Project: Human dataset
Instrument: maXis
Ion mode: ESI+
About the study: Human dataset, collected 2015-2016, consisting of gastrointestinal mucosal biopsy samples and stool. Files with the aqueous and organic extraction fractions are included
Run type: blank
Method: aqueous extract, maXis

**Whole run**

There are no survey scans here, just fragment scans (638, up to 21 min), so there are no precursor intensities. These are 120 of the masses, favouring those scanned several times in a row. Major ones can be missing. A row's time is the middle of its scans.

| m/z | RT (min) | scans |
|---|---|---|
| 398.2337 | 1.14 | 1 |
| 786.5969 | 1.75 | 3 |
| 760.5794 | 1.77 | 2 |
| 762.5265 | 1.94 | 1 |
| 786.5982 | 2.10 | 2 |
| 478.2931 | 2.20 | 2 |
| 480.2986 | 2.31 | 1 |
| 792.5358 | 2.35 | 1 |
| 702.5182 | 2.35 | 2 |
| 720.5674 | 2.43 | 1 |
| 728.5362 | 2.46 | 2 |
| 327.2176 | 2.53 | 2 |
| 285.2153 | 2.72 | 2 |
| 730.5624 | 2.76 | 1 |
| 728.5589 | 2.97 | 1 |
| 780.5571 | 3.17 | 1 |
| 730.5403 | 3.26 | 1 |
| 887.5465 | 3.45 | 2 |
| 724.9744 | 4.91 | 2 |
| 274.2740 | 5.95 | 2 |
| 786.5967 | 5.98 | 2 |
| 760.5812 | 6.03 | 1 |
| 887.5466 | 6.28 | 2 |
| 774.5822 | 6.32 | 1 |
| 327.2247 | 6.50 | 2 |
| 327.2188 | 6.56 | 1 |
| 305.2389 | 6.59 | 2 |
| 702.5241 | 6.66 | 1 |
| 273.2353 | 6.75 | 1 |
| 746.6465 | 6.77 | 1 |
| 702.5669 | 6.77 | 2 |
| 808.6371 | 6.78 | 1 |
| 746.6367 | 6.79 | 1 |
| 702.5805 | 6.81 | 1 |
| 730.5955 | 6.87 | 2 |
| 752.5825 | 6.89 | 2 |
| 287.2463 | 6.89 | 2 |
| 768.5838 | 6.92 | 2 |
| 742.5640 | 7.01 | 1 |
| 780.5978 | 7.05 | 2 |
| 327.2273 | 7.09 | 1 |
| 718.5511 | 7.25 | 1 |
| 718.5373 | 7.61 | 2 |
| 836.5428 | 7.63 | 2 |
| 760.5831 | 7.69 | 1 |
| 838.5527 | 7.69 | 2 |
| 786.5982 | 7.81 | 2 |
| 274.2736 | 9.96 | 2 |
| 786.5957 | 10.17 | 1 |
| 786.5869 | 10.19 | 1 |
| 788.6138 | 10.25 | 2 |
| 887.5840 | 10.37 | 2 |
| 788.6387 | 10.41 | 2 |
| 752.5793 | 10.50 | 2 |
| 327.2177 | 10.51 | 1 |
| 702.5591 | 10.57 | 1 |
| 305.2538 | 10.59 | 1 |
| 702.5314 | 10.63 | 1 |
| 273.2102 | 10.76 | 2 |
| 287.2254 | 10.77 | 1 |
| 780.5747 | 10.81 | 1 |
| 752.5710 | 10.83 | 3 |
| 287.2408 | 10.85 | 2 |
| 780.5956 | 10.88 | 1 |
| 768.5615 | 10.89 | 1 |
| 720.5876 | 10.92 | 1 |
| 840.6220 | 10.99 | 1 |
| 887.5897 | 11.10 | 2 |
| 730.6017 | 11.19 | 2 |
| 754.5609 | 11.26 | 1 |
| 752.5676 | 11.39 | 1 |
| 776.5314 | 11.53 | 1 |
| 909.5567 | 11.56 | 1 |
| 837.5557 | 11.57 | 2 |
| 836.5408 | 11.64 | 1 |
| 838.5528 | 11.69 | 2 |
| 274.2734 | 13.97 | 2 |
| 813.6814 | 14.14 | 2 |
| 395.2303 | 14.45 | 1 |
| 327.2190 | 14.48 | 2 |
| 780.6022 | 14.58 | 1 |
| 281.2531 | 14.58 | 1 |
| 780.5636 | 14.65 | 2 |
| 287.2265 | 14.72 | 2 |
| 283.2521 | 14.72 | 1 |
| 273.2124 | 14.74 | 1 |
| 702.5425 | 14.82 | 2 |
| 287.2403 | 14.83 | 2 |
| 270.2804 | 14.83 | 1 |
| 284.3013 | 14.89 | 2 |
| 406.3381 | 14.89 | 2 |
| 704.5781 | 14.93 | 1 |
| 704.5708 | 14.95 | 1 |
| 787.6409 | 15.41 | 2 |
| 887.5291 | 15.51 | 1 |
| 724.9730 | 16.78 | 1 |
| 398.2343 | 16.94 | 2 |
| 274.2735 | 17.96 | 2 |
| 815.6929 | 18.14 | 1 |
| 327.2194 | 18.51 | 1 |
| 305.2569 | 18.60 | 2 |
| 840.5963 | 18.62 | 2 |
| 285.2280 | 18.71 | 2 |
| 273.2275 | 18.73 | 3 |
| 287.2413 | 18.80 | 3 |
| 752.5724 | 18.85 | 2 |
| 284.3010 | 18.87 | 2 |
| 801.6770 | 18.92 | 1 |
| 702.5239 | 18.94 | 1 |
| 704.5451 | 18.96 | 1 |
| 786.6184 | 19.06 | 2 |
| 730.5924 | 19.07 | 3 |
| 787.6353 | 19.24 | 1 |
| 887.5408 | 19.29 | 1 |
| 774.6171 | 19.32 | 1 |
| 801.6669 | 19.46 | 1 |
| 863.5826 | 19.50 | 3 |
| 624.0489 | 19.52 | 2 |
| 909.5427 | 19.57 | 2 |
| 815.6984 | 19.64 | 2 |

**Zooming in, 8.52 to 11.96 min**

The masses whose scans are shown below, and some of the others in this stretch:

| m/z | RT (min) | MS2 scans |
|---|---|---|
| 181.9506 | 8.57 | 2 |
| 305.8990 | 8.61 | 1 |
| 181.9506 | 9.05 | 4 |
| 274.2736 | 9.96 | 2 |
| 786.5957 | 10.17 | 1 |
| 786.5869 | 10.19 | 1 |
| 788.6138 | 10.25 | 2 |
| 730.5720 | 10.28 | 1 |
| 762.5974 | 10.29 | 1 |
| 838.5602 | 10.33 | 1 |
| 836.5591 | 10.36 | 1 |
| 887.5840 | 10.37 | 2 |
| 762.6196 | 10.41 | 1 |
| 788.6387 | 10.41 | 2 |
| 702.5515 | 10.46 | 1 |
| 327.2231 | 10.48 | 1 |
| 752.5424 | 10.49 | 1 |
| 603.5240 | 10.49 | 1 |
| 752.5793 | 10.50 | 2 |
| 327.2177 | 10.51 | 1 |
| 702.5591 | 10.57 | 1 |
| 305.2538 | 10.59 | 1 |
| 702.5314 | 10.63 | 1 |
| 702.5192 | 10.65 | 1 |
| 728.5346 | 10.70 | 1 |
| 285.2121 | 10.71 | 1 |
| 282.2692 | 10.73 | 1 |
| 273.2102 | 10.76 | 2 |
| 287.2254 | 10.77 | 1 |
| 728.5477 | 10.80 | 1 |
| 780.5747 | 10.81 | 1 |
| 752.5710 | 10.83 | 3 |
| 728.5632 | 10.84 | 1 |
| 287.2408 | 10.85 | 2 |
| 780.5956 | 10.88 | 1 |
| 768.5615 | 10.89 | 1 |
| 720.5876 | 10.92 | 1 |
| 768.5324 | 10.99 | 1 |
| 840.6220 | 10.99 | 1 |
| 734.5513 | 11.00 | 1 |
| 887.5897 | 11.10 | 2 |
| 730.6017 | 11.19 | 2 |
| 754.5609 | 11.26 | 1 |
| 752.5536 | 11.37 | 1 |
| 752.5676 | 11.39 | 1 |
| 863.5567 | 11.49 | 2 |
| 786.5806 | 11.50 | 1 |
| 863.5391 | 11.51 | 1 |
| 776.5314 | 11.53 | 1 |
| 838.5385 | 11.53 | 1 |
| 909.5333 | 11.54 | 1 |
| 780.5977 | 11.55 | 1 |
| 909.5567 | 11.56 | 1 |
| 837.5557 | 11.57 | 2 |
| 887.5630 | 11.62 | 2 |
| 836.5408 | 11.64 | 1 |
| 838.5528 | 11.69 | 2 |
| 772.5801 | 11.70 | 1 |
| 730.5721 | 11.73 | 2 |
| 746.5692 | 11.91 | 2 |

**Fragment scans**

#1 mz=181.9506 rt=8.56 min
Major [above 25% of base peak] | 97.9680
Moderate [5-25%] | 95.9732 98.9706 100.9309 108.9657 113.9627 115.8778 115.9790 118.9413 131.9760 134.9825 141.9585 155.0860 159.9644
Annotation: Reads as inorganic or metal-containing ion. (p = 0.80)

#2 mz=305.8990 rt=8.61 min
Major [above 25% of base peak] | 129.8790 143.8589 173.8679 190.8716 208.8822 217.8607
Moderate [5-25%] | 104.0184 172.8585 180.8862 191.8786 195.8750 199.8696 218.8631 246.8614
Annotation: Ranked ion formulas (unconfirmed): C7H5BrN3O2S2+, score 0.17.

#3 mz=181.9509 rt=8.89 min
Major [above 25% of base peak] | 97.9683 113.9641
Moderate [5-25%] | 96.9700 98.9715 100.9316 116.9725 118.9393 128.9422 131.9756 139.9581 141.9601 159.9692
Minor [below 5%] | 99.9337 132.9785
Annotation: Reads as inorganic or metal-containing ion. (p = 0.80)

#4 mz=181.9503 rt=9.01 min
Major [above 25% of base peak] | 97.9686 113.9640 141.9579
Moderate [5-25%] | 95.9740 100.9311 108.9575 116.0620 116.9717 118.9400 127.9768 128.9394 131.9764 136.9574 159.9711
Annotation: Reads as inorganic or metal-containing ion. (p = 0.80)

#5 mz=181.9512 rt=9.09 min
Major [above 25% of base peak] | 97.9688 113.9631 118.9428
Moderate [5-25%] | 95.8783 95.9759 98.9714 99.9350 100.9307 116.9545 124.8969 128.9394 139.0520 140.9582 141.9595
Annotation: Reads as inorganic or metal-containing ion. (p = 0.80)

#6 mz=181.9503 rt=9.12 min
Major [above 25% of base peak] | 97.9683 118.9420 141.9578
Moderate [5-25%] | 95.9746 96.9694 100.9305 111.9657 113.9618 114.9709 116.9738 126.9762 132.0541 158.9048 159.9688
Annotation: Reads as inorganic or metal-containing ion. (p = 0.80)

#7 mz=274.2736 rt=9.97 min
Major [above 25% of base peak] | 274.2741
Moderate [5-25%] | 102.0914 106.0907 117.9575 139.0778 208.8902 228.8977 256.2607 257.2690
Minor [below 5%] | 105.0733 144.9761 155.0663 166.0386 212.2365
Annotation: Assigned product ions: 256.2607 C16H34NO+, 212.2365 C14H30N+, 102.0914 C5H12NO+. Ion formula C16H36NO2+; adduct and structure open.

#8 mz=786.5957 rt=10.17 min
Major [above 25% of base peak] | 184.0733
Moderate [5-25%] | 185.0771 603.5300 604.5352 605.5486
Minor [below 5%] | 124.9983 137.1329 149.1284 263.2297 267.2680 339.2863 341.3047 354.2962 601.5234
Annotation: Fragments: 605.5486 C39H73O4+, 603.5300 C39H71O4+. phosphatidylcholine; PC 36:2; C44H84NO8P; [M+H]+.

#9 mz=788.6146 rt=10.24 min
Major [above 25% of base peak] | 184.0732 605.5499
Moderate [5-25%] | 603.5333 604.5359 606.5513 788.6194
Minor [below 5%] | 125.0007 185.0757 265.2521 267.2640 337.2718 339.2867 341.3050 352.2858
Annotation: Assigned ions: 605.5499 C39H73O4+, 604.5359 C35H75NO4P+, 603.5333 C39H71O4+. Level 3: PC 36:1 | C44H86NO8P | [M+H]+.

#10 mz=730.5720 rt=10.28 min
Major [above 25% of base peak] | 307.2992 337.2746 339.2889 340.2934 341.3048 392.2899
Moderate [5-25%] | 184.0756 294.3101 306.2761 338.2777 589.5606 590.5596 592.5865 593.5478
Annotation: Assigned ions: 590.5596 C35H77NO3P+, 392.2899 C20H43NO4P+, 341.3048 C21H41O3+, 339.2889 C21H39O3+, 337.2746 C21H37O3+, 307.2992 C21H39O+. Ion formula C41H81NO7P+; adduct and structure open. (p = 0.97) Class: Glycerophospholipids.

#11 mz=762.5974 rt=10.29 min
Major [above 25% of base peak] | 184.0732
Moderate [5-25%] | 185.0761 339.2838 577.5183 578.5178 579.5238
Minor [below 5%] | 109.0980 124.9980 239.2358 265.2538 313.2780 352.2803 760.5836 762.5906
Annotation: [M+H]+ of PC 34:0, C42H84NO8P (rule-based lipid annotation).

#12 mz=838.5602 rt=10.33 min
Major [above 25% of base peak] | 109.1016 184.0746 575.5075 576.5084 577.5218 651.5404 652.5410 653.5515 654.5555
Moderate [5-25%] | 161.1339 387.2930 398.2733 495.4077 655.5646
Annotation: Fragment formulas: 655.5646 C43H75O4+, 654.5555 C39H77NO4P+, 652.5410 C39H75NO4P+, 109.1016 C8H13+. phosphatidylserine; PS 40:5; C46H80NO10P; [M+H]+. Sum composition; the individual chains are not resolved.

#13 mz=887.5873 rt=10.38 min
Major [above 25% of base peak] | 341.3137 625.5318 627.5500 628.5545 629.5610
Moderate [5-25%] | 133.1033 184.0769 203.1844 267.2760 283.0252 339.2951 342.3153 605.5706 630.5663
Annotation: Ion formula probably C50H84N2O9P+. (p = 0.54)

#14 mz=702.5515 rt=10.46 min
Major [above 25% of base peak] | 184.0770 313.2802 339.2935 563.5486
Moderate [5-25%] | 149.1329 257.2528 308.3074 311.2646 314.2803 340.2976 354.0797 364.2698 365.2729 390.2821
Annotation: Fragments with one fitting formula: 149.1329 C11H17+.

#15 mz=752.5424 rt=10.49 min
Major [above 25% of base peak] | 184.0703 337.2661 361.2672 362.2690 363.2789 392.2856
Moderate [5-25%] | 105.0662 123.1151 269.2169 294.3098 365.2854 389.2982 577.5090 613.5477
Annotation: Fragment formulas: 365.2854 C26H37O+, 123.1151 C9H15+. Ion formula probably C39H79NO10P+. (p = 0.57)

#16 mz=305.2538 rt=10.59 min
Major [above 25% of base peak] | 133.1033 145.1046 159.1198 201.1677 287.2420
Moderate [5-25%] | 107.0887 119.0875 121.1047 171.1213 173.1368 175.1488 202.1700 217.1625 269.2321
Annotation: Mass differences fit H2O to 287.2420, 2 H2O to 269.2321.

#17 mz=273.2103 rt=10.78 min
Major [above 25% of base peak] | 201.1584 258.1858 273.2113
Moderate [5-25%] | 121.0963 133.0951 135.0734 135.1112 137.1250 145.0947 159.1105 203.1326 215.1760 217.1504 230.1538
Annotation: No confident match or formula.

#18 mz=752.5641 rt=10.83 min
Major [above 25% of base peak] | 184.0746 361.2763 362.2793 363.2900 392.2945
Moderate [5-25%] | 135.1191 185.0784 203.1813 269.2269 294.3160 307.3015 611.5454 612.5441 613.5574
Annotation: Fragments: 613.5574 C41H73O3+, 363.2900 C23H39O3+, 294.3160 C20H40N+, 269.2269 C20H29+. Ion formula C43H79NO7P+; adduct and structure open. (p = 0.99) Class: Glycerophospholipids.

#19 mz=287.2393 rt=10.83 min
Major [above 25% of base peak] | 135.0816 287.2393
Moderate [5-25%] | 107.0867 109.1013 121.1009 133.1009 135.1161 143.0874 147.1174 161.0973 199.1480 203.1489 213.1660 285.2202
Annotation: Fragments with one fitting formula: 147.1174 C11H15+, 109.1013 C8H13+.

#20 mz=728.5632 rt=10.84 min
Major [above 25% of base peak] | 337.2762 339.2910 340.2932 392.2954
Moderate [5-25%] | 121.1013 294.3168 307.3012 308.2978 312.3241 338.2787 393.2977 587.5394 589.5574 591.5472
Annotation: Assigned ions: 392.2954 C27H38NO+, 307.3012 C21H39O+. Ion formula C41H79NO7P+; adduct and structure open. (p = 0.98) Class: Glycerophospholipids.

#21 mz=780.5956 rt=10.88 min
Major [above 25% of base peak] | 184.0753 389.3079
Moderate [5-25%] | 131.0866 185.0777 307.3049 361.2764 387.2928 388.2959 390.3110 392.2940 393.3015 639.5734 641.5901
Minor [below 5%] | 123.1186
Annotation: Ion formula probably C45H83NO7P+. (p = 0.85) Class: Glycerophospholipids. A better scan would help confirm this.

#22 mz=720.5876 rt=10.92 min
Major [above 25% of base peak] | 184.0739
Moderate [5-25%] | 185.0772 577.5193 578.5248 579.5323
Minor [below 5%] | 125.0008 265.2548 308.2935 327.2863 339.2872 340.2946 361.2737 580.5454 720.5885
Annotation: Level 3: PC O-32:0 | C40H82NO7P | [M+H]+.

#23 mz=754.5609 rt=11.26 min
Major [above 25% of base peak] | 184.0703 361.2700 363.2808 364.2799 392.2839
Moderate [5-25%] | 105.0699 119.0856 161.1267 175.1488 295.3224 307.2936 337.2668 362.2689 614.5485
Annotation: Fragments with one fitting formula: 119.0856 C9H11+, 105.0699 C8H9+.

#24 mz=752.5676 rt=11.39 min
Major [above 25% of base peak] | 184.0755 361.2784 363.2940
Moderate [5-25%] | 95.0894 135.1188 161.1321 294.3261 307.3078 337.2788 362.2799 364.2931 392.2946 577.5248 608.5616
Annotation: Fragments with one fitting formula: 161.1321 C12H17+.

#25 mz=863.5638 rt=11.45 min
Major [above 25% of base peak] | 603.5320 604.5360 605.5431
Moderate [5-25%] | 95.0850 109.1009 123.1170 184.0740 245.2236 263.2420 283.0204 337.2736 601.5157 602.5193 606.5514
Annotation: A weak lead: PI 36:2, C45H83O13P, [M+H]+. A better scan would help confirm this. (p = 0.65)

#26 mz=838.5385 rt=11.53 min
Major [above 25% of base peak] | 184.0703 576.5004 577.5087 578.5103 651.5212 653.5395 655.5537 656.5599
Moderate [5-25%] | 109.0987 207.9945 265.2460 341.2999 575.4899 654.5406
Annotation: No annotation.

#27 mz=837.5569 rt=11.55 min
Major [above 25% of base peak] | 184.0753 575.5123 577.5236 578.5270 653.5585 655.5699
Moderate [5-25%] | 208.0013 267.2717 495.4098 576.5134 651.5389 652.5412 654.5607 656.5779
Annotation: Not annotated.

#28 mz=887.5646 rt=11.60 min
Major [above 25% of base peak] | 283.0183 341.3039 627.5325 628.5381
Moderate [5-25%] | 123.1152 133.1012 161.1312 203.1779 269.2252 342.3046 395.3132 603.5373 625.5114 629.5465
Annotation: Ion formula probably C47H84O13P+. A better scan would help confirm this. (p = 0.69)

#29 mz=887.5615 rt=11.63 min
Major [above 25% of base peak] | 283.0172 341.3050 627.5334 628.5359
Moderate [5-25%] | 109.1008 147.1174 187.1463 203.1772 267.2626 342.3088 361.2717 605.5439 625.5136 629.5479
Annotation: Assigned product ions: 627.5334 C41H71O4+, 341.3050 C21H41O3+. Likely formula C47H83O13P ([M+H]+, ion C47H84O13P+). (p = 0.95) Class: Glycerophospholipids.

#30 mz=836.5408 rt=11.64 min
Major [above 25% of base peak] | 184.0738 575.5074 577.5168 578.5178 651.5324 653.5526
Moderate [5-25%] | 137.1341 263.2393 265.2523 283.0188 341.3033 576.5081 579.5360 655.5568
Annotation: Lipid: PS 40:6 (C46H78NO10P, [M+H]+).

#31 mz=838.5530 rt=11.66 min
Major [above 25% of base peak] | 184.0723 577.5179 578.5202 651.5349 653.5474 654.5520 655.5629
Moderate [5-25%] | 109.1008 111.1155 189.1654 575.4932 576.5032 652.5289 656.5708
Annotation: Likely the lipid PS 40:5 (C46H80NO10P, [M+H]+). (p = 0.74)

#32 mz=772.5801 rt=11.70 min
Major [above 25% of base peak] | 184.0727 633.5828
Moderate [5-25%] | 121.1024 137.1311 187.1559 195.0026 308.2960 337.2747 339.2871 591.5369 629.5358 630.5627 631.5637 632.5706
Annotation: Mass differences fit C2H8NO4P to 631.5637. Ion formula probably C43H83NO8P+. (p = 0.74)

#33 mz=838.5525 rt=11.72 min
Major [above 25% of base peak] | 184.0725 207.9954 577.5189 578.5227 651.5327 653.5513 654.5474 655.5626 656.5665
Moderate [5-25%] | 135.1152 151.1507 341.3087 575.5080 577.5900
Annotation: A weak lead: PS 40:5, C46H80NO10P, [M+H]+. A better scan would help confirm this. (p = 0.68)

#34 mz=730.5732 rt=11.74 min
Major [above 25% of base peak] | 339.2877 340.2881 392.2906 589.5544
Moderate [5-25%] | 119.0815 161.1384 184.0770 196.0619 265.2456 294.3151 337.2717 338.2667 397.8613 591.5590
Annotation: Ion formula C41H81NO7P+; adduct and structure open. (p = 0.97) Class: Glycerophospholipids.

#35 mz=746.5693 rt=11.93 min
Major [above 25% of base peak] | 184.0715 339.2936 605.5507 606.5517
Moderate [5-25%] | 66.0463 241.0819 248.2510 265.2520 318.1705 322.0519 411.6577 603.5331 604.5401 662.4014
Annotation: Assigned ions: 605.5507 C39H73O4+, 603.5331 C39H71O4+. Ion formula C41H81NO8P+; adduct and structure open. (p = 0.99) Class: Glycerophospholipids.

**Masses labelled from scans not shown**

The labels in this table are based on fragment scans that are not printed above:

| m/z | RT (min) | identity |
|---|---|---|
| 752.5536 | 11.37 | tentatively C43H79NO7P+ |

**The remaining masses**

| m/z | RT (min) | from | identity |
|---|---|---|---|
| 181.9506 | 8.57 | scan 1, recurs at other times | probably an inorganic or metal-containing ion (perhaps background, or a peak's tail) |
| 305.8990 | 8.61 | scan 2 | no label |
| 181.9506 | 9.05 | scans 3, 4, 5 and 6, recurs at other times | probably an inorganic or metal-containing ion (perhaps background, or a peak's tail) |
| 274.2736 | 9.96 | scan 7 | probably C16H36NO2+ |
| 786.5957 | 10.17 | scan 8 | PC 36:2, C44H84NO8P [M+H]+ |
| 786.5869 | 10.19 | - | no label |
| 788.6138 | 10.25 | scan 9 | PC 36:1, C44H86NO8P [M+H]+ |
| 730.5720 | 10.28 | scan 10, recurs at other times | C41H81NO7P+ (perhaps background, or a peak's tail) |
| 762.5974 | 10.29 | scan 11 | PC 34:0, C42H84NO8P [M+H]+ |
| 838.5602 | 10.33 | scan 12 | PS 40:5, C46H80NO10P [M+H]+ |
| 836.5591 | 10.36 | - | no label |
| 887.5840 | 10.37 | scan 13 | tentatively C50H84N2O9P+ |
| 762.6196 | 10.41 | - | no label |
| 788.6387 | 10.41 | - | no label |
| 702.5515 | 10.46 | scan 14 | no label |
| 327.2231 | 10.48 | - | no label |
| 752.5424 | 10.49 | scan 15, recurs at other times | tentatively C39H79NO10P+ (perhaps background, or a peak's tail) |
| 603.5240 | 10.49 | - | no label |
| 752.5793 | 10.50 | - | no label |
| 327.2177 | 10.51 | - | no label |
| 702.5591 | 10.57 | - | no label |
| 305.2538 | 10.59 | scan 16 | no label |
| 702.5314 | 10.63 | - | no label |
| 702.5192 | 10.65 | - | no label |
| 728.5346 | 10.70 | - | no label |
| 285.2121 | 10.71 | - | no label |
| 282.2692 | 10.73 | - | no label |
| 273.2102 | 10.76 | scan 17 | no label |
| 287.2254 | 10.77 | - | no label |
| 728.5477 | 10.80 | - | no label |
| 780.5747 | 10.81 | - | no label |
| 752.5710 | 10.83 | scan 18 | C43H79NO7P+ |
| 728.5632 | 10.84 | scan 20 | C41H79NO7P+ |
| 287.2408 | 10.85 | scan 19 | no label |
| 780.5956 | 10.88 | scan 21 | tentatively C45H83NO7P+ |
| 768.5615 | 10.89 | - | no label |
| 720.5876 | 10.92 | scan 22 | PC O-32:0, C40H82NO7P [M+H]+ |
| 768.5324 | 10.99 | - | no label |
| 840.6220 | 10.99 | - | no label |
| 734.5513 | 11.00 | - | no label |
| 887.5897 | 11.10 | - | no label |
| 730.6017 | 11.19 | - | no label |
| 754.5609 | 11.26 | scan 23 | no label |
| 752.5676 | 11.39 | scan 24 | no label |
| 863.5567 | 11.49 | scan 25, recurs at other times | tentatively PI 36:2, C45H83O13P [M+H]+ (perhaps background, or a peak's tail) |
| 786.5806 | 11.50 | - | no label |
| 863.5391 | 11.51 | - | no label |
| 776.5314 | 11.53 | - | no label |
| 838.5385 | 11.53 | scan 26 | no label |
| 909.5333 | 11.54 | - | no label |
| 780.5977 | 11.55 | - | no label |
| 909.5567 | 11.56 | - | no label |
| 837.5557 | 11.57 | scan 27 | no label |
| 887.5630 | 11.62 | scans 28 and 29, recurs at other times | probably C47H83O13P [M+H]+ (perhaps background, or a peak's tail) |
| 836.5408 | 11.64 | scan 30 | PS 40:6, C46H78NO10P [M+H]+ |
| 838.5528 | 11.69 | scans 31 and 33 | likely PS 40:5, C46H80NO10P [M+H]+ |
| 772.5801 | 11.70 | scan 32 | tentatively C43H83NO8P+ |
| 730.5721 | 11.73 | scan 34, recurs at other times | C41H81NO7P+ (perhaps background, or a peak's tail) |
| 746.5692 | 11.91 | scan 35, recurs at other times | C41H81NO8P+ (perhaps background, or a peak's tail) |